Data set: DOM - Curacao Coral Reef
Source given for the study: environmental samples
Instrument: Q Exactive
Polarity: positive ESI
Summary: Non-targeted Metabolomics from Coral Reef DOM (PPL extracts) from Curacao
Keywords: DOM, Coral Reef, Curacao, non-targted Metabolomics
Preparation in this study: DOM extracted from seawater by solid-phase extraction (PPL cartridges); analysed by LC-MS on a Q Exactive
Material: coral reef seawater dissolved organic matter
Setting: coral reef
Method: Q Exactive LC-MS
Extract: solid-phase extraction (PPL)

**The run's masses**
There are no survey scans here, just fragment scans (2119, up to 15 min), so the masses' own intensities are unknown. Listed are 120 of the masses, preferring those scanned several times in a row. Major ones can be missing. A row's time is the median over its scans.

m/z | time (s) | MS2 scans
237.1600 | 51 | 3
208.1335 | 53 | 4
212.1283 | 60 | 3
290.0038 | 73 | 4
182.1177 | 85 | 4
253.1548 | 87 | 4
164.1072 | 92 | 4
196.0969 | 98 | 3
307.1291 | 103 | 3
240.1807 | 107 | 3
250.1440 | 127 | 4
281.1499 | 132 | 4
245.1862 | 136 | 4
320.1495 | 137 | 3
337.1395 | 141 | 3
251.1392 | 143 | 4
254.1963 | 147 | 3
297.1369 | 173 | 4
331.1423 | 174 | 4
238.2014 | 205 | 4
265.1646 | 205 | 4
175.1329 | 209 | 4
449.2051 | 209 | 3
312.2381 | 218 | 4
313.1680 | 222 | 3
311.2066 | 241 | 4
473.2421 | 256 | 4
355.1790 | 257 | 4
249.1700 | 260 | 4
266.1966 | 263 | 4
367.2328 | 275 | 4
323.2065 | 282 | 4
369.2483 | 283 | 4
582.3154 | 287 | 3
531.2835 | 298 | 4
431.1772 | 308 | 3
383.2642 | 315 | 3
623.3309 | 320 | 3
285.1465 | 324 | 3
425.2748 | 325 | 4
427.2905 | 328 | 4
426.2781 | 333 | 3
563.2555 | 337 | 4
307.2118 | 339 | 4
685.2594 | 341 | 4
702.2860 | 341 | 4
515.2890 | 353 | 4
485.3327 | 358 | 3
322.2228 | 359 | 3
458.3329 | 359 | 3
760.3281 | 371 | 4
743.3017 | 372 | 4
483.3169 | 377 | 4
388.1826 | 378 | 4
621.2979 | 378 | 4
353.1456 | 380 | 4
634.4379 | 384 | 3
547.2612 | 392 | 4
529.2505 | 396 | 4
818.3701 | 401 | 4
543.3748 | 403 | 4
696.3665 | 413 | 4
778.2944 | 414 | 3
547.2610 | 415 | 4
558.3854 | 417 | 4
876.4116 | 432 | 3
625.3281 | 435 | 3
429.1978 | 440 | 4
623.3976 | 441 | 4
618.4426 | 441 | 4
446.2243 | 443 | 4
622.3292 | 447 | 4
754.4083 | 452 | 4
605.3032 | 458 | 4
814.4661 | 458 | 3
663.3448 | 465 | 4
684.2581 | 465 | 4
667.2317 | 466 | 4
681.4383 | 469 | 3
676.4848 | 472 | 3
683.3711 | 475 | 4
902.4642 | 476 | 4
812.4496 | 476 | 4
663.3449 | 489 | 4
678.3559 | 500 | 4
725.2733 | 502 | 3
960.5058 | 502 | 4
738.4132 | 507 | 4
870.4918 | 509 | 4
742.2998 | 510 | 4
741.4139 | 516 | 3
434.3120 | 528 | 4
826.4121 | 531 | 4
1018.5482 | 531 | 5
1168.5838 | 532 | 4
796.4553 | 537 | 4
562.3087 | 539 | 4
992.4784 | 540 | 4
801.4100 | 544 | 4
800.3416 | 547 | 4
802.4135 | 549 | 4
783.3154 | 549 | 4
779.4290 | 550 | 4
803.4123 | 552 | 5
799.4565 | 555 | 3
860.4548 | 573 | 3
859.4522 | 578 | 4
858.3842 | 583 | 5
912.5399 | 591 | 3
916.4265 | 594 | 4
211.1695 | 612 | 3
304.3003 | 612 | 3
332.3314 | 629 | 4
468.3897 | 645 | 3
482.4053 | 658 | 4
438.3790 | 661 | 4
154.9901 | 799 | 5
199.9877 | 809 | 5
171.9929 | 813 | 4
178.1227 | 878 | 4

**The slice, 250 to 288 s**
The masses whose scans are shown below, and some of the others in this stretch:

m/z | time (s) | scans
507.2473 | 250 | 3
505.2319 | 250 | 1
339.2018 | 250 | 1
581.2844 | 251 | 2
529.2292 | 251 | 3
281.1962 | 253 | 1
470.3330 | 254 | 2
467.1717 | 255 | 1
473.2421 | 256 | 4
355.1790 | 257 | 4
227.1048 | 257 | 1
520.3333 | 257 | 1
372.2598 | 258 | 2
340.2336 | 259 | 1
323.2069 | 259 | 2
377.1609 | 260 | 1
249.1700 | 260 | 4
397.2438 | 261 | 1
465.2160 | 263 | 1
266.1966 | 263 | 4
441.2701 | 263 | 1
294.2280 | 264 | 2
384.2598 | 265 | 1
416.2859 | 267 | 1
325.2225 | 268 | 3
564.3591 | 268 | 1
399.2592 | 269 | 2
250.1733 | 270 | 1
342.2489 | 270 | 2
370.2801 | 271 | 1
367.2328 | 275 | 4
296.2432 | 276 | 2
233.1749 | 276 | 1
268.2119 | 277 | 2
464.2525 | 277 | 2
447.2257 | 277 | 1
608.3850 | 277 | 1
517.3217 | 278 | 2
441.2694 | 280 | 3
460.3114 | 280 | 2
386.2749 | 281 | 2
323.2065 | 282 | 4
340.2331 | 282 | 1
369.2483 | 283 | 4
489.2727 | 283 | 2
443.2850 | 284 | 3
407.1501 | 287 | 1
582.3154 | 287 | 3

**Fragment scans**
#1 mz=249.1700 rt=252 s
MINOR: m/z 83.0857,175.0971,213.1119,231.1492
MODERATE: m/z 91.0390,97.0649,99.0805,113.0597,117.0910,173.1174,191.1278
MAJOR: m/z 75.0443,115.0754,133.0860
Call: Ion formula C12H25O5+; adduct and structure open. Confidence 1.00.
Fragment ions:
- 75.0443 = C3H7O2+
- 83.0857 = C6H11+
- 91.0390 = C3H7O3+
- 97.0649 = C6H9O+
- 99.0805 = C6H11O+
- 113.0597 = C6H9O2+
- 115.0754 = C6H11O2+
- 117.0910 = C6H13O2+
- 133.0860 = C6H13O3+
- 173.1174 = C9H17O3+
- 191.1278 = C9H19O4+

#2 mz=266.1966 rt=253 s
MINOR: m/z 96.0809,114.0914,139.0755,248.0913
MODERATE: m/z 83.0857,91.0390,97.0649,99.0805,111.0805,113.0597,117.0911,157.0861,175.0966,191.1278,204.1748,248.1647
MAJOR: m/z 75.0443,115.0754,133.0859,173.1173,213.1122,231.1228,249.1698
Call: Likely formula C12H24O5 ([M+NH4]+, ion C12H28NO5+). Confidence 0.92.
Fragment ions:
- 75.0443 = C3H7O2+
- 83.0857 = C6H11+
- 91.0390 = C3H7O3+
- 97.0649 = C6H9O+
- 99.0805 = C6H11O+
- 111.0805 = C7H11O+
- 113.0597 = C6H9O2+
- 115.0754 = C6H11O2+
- 117.0911 = C6H13O2+
- 133.0859 = C6H13O3+
- 173.1173 = C9H17O3+
- 191.1278 = C9H19O4+
- 249.1698 = C12H25O5+

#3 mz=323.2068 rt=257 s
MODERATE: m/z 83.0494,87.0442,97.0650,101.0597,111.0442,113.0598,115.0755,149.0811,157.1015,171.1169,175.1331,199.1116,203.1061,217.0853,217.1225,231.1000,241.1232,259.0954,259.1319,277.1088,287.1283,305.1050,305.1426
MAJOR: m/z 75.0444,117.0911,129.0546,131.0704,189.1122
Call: Ranked ion formulas (unconfirmed): C15H31O7+, score 0.52. The first would be C15H30O7 as [M+H]+. Under C15H31O7+: fragments: 189.1122 C9H17O4+, 175.1331 C9H19O3+, 171.1169 C13H15+, 157.1015 C12H13+, 149.0811 C6H13O4+, 131.0704 C6H11O3+, 129.0546 C6H9O3+, 117.0911 C6H13O2+, 115.0755 C6H11O2+, 113.0598 C6H9O2+, 111.0442 C6H7O2+, 101.0597 C5H9O2+, 97.0650 C6H9O+, 87.0442 C4H7O2+, 83.0494 C5H7O+, 75.0444 C3H7O2+. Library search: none.

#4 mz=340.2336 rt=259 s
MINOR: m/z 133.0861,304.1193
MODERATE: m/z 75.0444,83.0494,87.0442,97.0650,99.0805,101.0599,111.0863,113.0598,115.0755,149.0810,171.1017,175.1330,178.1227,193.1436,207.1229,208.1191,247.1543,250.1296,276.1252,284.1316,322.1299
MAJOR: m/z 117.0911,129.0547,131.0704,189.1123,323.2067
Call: Likely formula C15H30O7 ([M+NH4]+, ion C15H34NO7+). Confidence 0.95.
Fragment ions:
- 75.0444 = C3H7O2+
- 83.0494 = C5H7O+
- 87.0442 = C4H7O2+
- 97.0650 = C6H9O+
- 99.0805 = C6H11O+
- 101.0599 = C5H9O2+
- 113.0598 = C6H9O2+
- 115.0755 = C6H11O2+
- 117.0911 = C6H13O2+
- 129.0547 = C6H9O3+
- 131.0704 = C6H11O3+
- 133.0861 = C6H13O3+
- 149.0810 = C6H13O4+
- 171.1017 = C9H15O3+
- 175.1330 = C9H19O3+
- 178.1227 = C11H16NO+
- 193.1436 = C9H21O4+
- 207.1229 = C9H19O5+
- 247.1543 = C12H23O5+
- 323.2067 = C15H31O7+

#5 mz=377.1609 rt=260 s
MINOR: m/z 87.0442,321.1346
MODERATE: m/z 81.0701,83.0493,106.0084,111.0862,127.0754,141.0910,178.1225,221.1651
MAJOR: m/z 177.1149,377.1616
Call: Best ion formula, uncertain: C20H25O7+. May be an in-source fragment. Some main peaks are unassigned, so the spectrum may be mixed.

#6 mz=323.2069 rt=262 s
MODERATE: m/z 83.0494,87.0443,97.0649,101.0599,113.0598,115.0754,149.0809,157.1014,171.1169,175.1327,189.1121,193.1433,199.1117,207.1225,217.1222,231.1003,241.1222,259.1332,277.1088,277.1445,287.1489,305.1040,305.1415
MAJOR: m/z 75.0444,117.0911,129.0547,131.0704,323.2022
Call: Appears at about the same time as scan 4, and the two masses fit one molecule, C15H30O7, as [M+NH4]+ there and [M+H]+ here. That would make the ion C15H31O7+.
Fragment ions:
- 75.0444 = C3H7O2+
- 83.0494 = C5H7O+
- 87.0443 = C4H7O2+
- 97.0649 = C6H9O+
- 101.0599 = C5H9O2+
- 113.0598 = C6H9O2+
- 115.0754 = C6H11O2+
- 117.0911 = C6H13O2+
- 129.0547 = C6H9O3+
- 131.0704 = C6H11O3+
- 149.0809 = C6H13O4+
- 157.1014 = C12H13+
- 171.1169 = C13H15+
- 175.1327 = C9H19O3+
- 189.1121 = C9H17O4+
- 193.1433 = C9H21O4+
- 207.1225 = C9H19O5+

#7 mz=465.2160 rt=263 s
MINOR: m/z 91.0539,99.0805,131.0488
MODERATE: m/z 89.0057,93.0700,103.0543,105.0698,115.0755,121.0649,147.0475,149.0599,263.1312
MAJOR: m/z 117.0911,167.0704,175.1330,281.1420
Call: Low-mass fragments fit 121.0649 C8H9O+, 117.0911 C6H13O2+, 115.0755 C6H11O2+, 105.0698 C8H9+, 103.0543 C8H7+, 93.0700 C7H9+. Ranked ion formulas (unconfirmed): C21H37O9S+, score 0.28. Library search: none.

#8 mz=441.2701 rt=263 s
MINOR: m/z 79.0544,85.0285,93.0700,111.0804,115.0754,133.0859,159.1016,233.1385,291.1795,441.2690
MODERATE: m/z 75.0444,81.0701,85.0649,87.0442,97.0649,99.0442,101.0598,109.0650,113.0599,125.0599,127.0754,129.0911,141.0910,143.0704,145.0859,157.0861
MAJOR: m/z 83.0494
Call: Likely formula C20H40O10 ([M+H]+, ion C20H41O10+). Confidence 0.87.
Fragment ions:
- 75.0444 = C3H7O2+
- 81.0701 = C6H9+
- 83.0494 = C5H7O+
- 85.0649 = C5H9O+
- 87.0442 = C4H7O2+
- 97.0649 = C6H9O+
- 99.0442 = C5H7O2+
- 101.0598 = C5H9O2+
- 109.0650 = C7H9O+
- 111.0804 = C7H11O+
- 113.0599 = C6H9O2+
- 115.0754 = C6H11O2+
- 125.0599 = C7H9O2+
- 127.0754 = C7H11O2+
- 129.0911 = C7H13O2+
- 141.0910 = C8H13O2+
- 143.0704 = C7H11O3+
- 145.0859 = C7H13O3+
- 157.0861 = C8H13O3+
- 159.1016 = C8H15O3+
- 441.2690 = C20H41O10+ (precursor)

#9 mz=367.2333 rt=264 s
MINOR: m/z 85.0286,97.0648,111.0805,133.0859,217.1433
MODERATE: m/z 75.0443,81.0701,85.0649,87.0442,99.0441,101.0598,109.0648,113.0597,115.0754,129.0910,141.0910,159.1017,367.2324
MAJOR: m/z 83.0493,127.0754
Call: Likely formula C17H34O8 ([M+H]+, ion C17H35O8+). Confidence 0.82.
Fragment ions:
- 75.0443 = C3H7O2+
- 81.0701 = C6H9+
- 83.0493 = C5H7O+
- 85.0649 = C5H9O+
- 87.0442 = C4H7O2+
- 99.0441 = C5H7O2+
- 101.0598 = C5H9O2+
- 109.0648 = C7H9O+
- 111.0805 = C7H11O+
- 113.0597 = C6H9O2+
- 115.0754 = C6H11O2+
- 127.0754 = C7H11O2+
- 129.0910 = C7H13O2+
- 133.0859 = C6H13O3+
- 141.0910 = C8H13O2+
- 159.1017 = C8H15O3+
- 217.1433 = C11H21O4+
- 367.2324 = C17H35O8+ (precursor)

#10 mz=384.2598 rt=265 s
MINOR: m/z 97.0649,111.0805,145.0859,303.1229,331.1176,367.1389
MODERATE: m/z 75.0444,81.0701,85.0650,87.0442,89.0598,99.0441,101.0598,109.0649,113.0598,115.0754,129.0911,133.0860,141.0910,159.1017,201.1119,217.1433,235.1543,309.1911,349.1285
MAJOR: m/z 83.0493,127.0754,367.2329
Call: Likely formula C17H34O8 ([M+NH4]+, ion C17H38NO8+). Confidence 0.99.
Fragment ions:
- 75.0444 = C3H7O2+
- 81.0701 = C6H9+
- 83.0493 = C5H7O+
- 85.0650 = C5H9O+
- 87.0442 = C4H7O2+
- 89.0598 = C4H9O2+
- 97.0649 = C6H9O+
- 99.0441 = C5H7O2+
- 101.0598 = C5H9O2+
- 109.0649 = C7H9O+
- 111.0805 = C7H11O+
- 113.0598 = C6H9O2+
- 115.0754 = C6H11O2+
- 127.0754 = C7H11O2+
- 129.0911 = C7H13O2+
- 133.0860 = C6H13O3+
- 141.0910 = C8H13O2+
- 145.0859 = C7H13O3+
- 159.1017 = C8H15O3+
- 201.1119 = C10H17O4+
- 235.1543 = C11H23O5+
- 309.1911 = C14H29O7+
- 367.2329 = C17H35O8+

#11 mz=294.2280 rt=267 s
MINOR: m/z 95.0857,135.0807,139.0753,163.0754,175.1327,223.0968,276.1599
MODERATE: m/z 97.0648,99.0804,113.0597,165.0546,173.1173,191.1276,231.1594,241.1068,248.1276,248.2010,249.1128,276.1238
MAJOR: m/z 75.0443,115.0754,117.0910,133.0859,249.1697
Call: Ion formula C14H32NO5+; adduct and structure open. Confidence 0.99.
Fragment ions:
- 75.0443 = C3H7O2+
- 97.0648 = C6H9O+
- 99.0804 = C6H11O+
- 113.0597 = C6H9O2+
- 115.0754 = C6H11O2+
- 117.0910 = C6H13O2+
- 133.0859 = C6H13O3+
- 191.1276 = C9H19O4+
- 231.1594 = C12H23O4+
- 249.1697 = C12H25O5+

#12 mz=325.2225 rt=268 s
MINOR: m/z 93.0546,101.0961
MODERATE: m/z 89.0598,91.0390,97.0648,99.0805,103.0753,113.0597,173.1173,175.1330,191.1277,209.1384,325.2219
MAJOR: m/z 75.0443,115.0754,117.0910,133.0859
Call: Likely formula C15H32O7 ([M+H]+, ion C15H33O7+). Confidence 0.99. Class: Glycerolipids.
Fragment ions:
- 75.0443 = C3H7O2+
- 89.0598 = C4H9O2+
- 91.0390 = C3H7O3+
- 97.0648 = C6H9O+
- 99.0805 = C6H11O+
- 101.0961 = C6H13O+
- 103.0753 = C5H11O2+
- 113.0597 = C6H9O2+
- 115.0754 = C6H11O2+
- 117.0910 = C6H13O2+
- 133.0859 = C6H13O3+
- 173.1173 = C9H17O3+
- 175.1330 = C9H19O3+
- 191.1277 = C9H19O4+
- 209.1384 = C9H21O5+
- 325.2219 = C15H33O7+ (precursor)
Candidates for C15H32O7 [M+H]+, with the chance of each:
- 6% CC(CO)OCC(C)OCC(C)OCC(C)OCC(O)CO (in silico)
- 6% CC(O)COC(C)COC(C)COC(C)COCC(O)CO (in silico)
- 88% other

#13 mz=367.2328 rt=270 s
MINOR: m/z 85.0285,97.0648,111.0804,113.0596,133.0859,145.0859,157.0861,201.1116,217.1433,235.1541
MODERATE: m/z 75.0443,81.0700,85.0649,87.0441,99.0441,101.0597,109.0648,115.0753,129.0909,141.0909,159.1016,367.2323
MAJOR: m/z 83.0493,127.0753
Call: Likely formula C17H34O8 ([M+H]+, ion C17H35O8+). Confidence 0.82.
Fragment ions:
- 75.0443 = C3H7O2+
- 81.0700 = C6H9+
- 83.0493 = C5H7O+
- 85.0649 = C5H9O+
- 87.0441 = C4H7O2+
- 97.0648 = C6H9O+
- 99.0441 = C5H7O2+
- 101.0597 = C5H9O2+
- 109.0648 = C7H9O+
- 111.0804 = C7H11O+
- 113.0596 = C6H9O2+
- 115.0753 = C6H11O2+
- 127.0753 = C7H11O2+
- 129.0909 = C7H13O2+
- 133.0859 = C6H13O3+
- 141.0909 = C8H13O2+
- 157.0861 = C8H13O3+
- 159.1016 = C8H15O3+
- 217.1433 = C11H21O4+
- 367.2323 = C17H35O8+ (precursor)

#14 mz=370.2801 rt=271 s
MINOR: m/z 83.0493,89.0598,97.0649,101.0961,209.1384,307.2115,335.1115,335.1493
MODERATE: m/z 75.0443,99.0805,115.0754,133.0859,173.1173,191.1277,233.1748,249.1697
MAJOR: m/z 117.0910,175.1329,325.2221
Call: Likely formula C17H36O7 ([M+NH4]+, ion C17H40NO7+). Confidence 0.92.
Fragment ions:
- 75.0443 = C3H7O2+
- 97.0649 = C6H9O+
- 99.0805 = C6H11O+
- 115.0754 = C6H11O2+
- 117.0910 = C6H13O2+
- 133.0859 = C6H13O3+
- 173.1173 = C9H17O3+
- 175.1329 = C9H19O3+
- 191.1277 = C9H19O4+
- 209.1384 = C9H21O5+
- 325.2221 = C15H33O7+

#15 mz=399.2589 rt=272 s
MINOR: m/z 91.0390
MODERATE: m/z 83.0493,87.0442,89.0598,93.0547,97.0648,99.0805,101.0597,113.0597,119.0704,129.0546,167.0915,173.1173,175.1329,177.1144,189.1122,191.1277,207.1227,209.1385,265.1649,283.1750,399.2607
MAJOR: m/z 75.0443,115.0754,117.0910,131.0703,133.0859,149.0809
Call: Likely formula C18H38O9 ([M+H]+, ion C18H39O9+). Confidence 0.97.
Fragment ions:
- 75.0443 = C3H7O2+
- 83.0493 = C5H7O+
- 87.0442 = C4H7O2+
- 89.0598 = C4H9O2+
- 91.0390 = C3H7O3+
- 93.0547 = C3H9O3+
- 97.0648 = C6H9O+
- 99.0805 = C6H11O+
- 101.0597 = C5H9O2+
- 113.0597 = C6H9O2+
- 115.0754 = C6H11O2+
- 117.0910 = C6H13O2+
- 119.0704 = C5H11O3+
- 129.0546 = C6H9O3+
- 131.0703 = C6H11O3+
- 133.0859 = C6H13O3+
- 149.0809 = C6H13O4+
- 167.0915 = C6H15O5+
- 173.1173 = C9H17O3+
- 175.1329 = C9H19O3+
- 189.1122 = C9H17O4+
- 191.1277 = C9H19O4+
- 207.1227 = C9H19O5+
- 209.1385 = C9H21O5+
- 265.1649 = C12H25O6+
- 283.1750 = C12H27O7+
- 399.2607 = C18H39O9+ (precursor)

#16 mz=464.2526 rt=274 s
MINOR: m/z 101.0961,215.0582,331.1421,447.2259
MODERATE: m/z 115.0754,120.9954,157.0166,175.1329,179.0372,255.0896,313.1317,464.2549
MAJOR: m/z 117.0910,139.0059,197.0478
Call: Likely formula C18H38O10S ([M+NH4]+, ion C18H42NO10S+). Confidence 0.95.
Fragment ions:
- 115.0754 = C6H11O2+
- 117.0910 = C6H13O2+
- 120.9954 = C3H5O3S+
- 139.0059 = C3H7O4S+
- 157.0166 = C3H9O5S+
- 175.1329 = C9H19O3+
- 179.0372 = C6H11O4S+
- 197.0478 = C6H13O5S+
- 215.0582 = C6H15O6S+
- 255.0896 = C9H19O6S+
- 464.2549 = C18H42NO10S+ (precursor)

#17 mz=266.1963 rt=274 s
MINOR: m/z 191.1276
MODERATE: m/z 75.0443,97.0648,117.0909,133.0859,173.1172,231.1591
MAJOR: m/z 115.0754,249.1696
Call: Likely formula C12H24O5 ([M+NH4]+, ion C12H28NO5+). Confidence 0.97.
Fragment ions:
- 75.0443 = C3H7O2+
- 97.0648 = C6H9O+
- 115.0754 = C6H11O2+
- 117.0909 = C6H13O2+
- 133.0859 = C6H13O3+
- 173.1172 = C9H17O3+
- 231.1591 = C12H23O4+
- 249.1696 = C12H25O5+

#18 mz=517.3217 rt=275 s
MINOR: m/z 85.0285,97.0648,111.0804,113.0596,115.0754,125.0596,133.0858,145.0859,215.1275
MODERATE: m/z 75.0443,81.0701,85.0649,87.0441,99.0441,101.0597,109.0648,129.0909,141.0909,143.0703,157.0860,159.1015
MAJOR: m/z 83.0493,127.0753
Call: Best ion formula, uncertain: C23H49O12+. Confidence 0.59.
Fragment ions:
- 75.0443 = C3H7O2+
- 81.0701 = C6H9+
- 83.0493 = C5H7O+
- 85.0649 = C5H9O+
- 87.0441 = C4H7O2+
- 97.0648 = C6H9O+
- 99.0441 = C5H7O2+
- 101.0597 = C5H9O2+
- 109.0648 = C7H9O+
- 113.0596 = C6H9O2+
- 127.0753 = C7H11O2+
- 129.0909 = C7H13O2+
- 141.0909 = C8H13O2+
- 143.0703 = C7H11O3+
- 145.0859 = C7H13O3+
- 157.0860 = C8H13O3+
- 159.1015 = C8H15O3+

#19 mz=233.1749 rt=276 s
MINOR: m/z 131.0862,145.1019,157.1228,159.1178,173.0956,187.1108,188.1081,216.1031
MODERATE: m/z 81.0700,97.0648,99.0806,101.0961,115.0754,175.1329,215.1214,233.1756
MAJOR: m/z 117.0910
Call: Ion formula C12H25O4+; adduct and structure open. Confidence 1.00.
Fragment ions:
- 81.0700 = C6H9+
- 97.0648 = C6H9O+
- 99.0806 = C6H11O+
- 101.0961 = C6H13O+
- 115.0754 = C6H11O2+
- 117.0910 = C6H13O2+
- 157.1228 = C9H17O2+
- 175.1329 = C9H19O3+
- 233.1756 = C12H25O4+ (precursor)

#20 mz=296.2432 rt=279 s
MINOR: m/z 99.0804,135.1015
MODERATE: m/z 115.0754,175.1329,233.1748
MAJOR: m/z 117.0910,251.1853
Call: Tentatively CCOCC(C)OCC(C)OCC(C)OCC(C)O (C14H30O5, [M+NH4]+). Confidence 0.62. Class: Organooxygen compounds.
Fragment ions:
- 115.0754 = C6H11O2+
- 117.0910 = C6H13O2+
- 135.1015 = C6H15O3+
- 233.1748 = C12H25O4+
- 251.1853 = C12H27O5+
Candidates for C14H30O5 [M+NH4]+, with the chance of each:
- 62% CCOCC(C)OCC(C)OCC(C)OCC(C)O
- 6% 2-[2-[2-(2-ethoxypropoxy)propoxy]propoxy]propan-1-ol, CCOC(C)COC(C)COC(C)COC(C)CO
- 32% other

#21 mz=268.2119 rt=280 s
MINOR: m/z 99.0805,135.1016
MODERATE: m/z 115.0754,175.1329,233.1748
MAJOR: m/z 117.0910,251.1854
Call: Likely formula C12H26O5 ([M+NH4]+, ion C12H30NO5+). Confidence 0.99. Class: Organooxygen compounds.
Fragment ions:
- 99.0805 = C6H11O+
- 115.0754 = C6H11O2+
- 117.0910 = C6H13O2+
- 175.1329 = C9H19O3+
- 233.1748 = C12H25O4+
- 251.1854 = C12H27O5+
Candidates for C12H26O5 [M+NH4]+, with the chance of each:
- 22% 3-[3-[3-(3-hydroxypropoxy)propoxy]propoxy]propan-1-ol, OCCCOCCCOCCCOCCCO
- 10% CC(O)COCC(C)OC(C)COCC(C)O
- 3% CC(O)COC(C)COCC(C)OCC(C)O
- 65% other

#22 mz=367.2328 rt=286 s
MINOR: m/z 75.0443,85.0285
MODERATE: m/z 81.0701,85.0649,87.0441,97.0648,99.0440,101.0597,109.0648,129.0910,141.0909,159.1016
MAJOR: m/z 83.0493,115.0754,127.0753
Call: Likely formula C17H34O8 ([M+H]+, ion C17H35O8+). Confidence 0.82.
Fragment ions:
- 75.0443 = C3H7O2+
- 81.0701 = C6H9+
- 83.0493 = C5H7O+
- 85.0649 = C5H9O+
- 87.0441 = C4H7O2+
- 97.0648 = C6H9O+
- 99.0440 = C5H7O2+
- 101.0597 = C5H9O2+
- 109.0648 = C7H9O+
- 115.0754 = C6H11O2+
- 127.0753 = C7H11O2+
- 129.0910 = C7H13O2+
- 141.0909 = C8H13O2+
- 159.1016 = C8H15O3+

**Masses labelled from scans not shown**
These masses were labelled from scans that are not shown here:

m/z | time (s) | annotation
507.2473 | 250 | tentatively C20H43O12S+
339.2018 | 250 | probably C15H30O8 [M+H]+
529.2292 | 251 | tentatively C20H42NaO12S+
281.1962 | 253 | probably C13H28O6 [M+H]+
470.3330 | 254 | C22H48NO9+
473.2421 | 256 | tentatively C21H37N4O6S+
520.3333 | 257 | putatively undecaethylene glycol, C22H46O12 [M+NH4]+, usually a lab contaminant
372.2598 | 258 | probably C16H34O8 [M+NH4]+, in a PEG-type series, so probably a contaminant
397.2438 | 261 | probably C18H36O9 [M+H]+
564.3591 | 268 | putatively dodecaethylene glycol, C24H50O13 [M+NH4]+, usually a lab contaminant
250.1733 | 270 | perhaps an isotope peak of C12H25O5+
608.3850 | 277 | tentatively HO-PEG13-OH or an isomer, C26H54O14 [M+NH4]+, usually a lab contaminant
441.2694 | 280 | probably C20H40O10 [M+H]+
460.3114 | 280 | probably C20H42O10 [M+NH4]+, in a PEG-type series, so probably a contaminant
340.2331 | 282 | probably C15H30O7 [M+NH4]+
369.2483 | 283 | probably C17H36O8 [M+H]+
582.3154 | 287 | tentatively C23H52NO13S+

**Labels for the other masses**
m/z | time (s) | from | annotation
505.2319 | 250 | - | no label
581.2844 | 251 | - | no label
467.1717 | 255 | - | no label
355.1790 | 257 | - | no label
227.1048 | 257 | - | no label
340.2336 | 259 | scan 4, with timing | probably [M+NH4]+ of the molecule that gives 323.2069 (C15H30O7)
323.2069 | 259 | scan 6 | probably C15H30O7 [M+H]+
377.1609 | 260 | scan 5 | tentatively C20H25O7+ (the spectrum may be mixed)
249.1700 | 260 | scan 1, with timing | probably [M+H]+ of the molecule that gives 266.1966 (C12H24O5)
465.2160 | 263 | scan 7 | no label
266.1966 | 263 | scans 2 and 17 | probably C12H24O5 [M+NH4]+
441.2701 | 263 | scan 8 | probably C20H40O10 [M+H]+
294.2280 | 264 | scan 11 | C14H32NO5+
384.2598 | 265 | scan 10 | probably C17H34O8 [M+NH4]+
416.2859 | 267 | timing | probably [M+NH4]+ of the molecule that gives 399.2592 (C18H38O9), in a PEG-type series, so probably a contaminant
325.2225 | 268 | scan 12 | probably C15H32O7 [M+H]+
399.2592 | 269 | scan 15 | probably C18H38O9 [M+H]+, in a PEG-type series, so probably a contaminant
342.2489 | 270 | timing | probably [M+NH4]+ of the molecule that gives 325.2225 (C15H32O7)
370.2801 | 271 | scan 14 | probably C17H36O7 [M+NH4]+
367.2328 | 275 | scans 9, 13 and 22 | probably C17H34O8 [M+H]+
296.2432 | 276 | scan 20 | tentatively CCOCC(C)OCC(C)OCC(C)OCC(C)O, C14H30O5 [M+NH4]+, usually a lab contaminant
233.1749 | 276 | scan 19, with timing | probably [M+H-H2O]+ of the molecule that gives 268.2119 (C12H26O5)
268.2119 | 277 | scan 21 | probably C12H26O5 [M+NH4]+
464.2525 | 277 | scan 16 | probably C18H38O10S [M+NH4]+
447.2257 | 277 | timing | probably [M+H]+ of the molecule that gives 464.2525 (C18H38O10S)
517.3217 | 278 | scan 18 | tentatively C23H49O12+
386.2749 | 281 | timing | probably [M+NH4]+ of the molecule that gives 369.2483 (C17H36O8)
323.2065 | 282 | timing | probably [M+H]+ of the molecule that gives 340.2331 (C15H30O7)
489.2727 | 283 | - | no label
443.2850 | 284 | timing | probably [M+H]+ of the molecule that gives 460.3114 (C20H42O10), in a PEG-type series, so probably a contaminant
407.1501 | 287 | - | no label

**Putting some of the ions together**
- At 259 s, 2 masses probably come from one molecule, C15H30O7: 323.2069 [M+H]+ and 340.2336 [M+NH4]+.
- At 263 s, 2 masses probably come from one molecule, C12H24O5: 266.1966 [M+NH4]+ and 249.1700 [M+H]+.
- At 268 s, 2 masses probably come from one molecule, C15H32O7: 325.2225 [M+H]+ and 342.2489 [M+NH4]+.
- At 269 s, 2 masses probably come from one molecule, C18H38O9, in a PEG-type series, so probably a contaminant: 399.2592 [M+H]+ and 416.2859 [M+NH4]+.
- At 277 s, 2 masses probably come from one molecule, C12H26O5: 268.2119 [M+NH4]+ and 233.1749 [M+H-H2O]+.
- At 277 s, 2 masses probably come from one molecule, C18H38O10S: 464.2525 [M+NH4]+ and 447.2257 [M+H]+.
- At 280 s, 2 masses probably come from one molecule, C20H42O10, in a PEG-type series, so probably a contaminant: 460.3114 [M+NH4]+ and 443.2850 [M+H]+.
- At 282 s, 2 masses probably come from one molecule, C15H30O7: 340.2331 [M+NH4]+ and 323.2065 [M+H]+.
- At 283 s, 2 masses probably come from one molecule, C17H36O8: 369.2483 [M+H]+ and 386.2749 [M+NH4]+.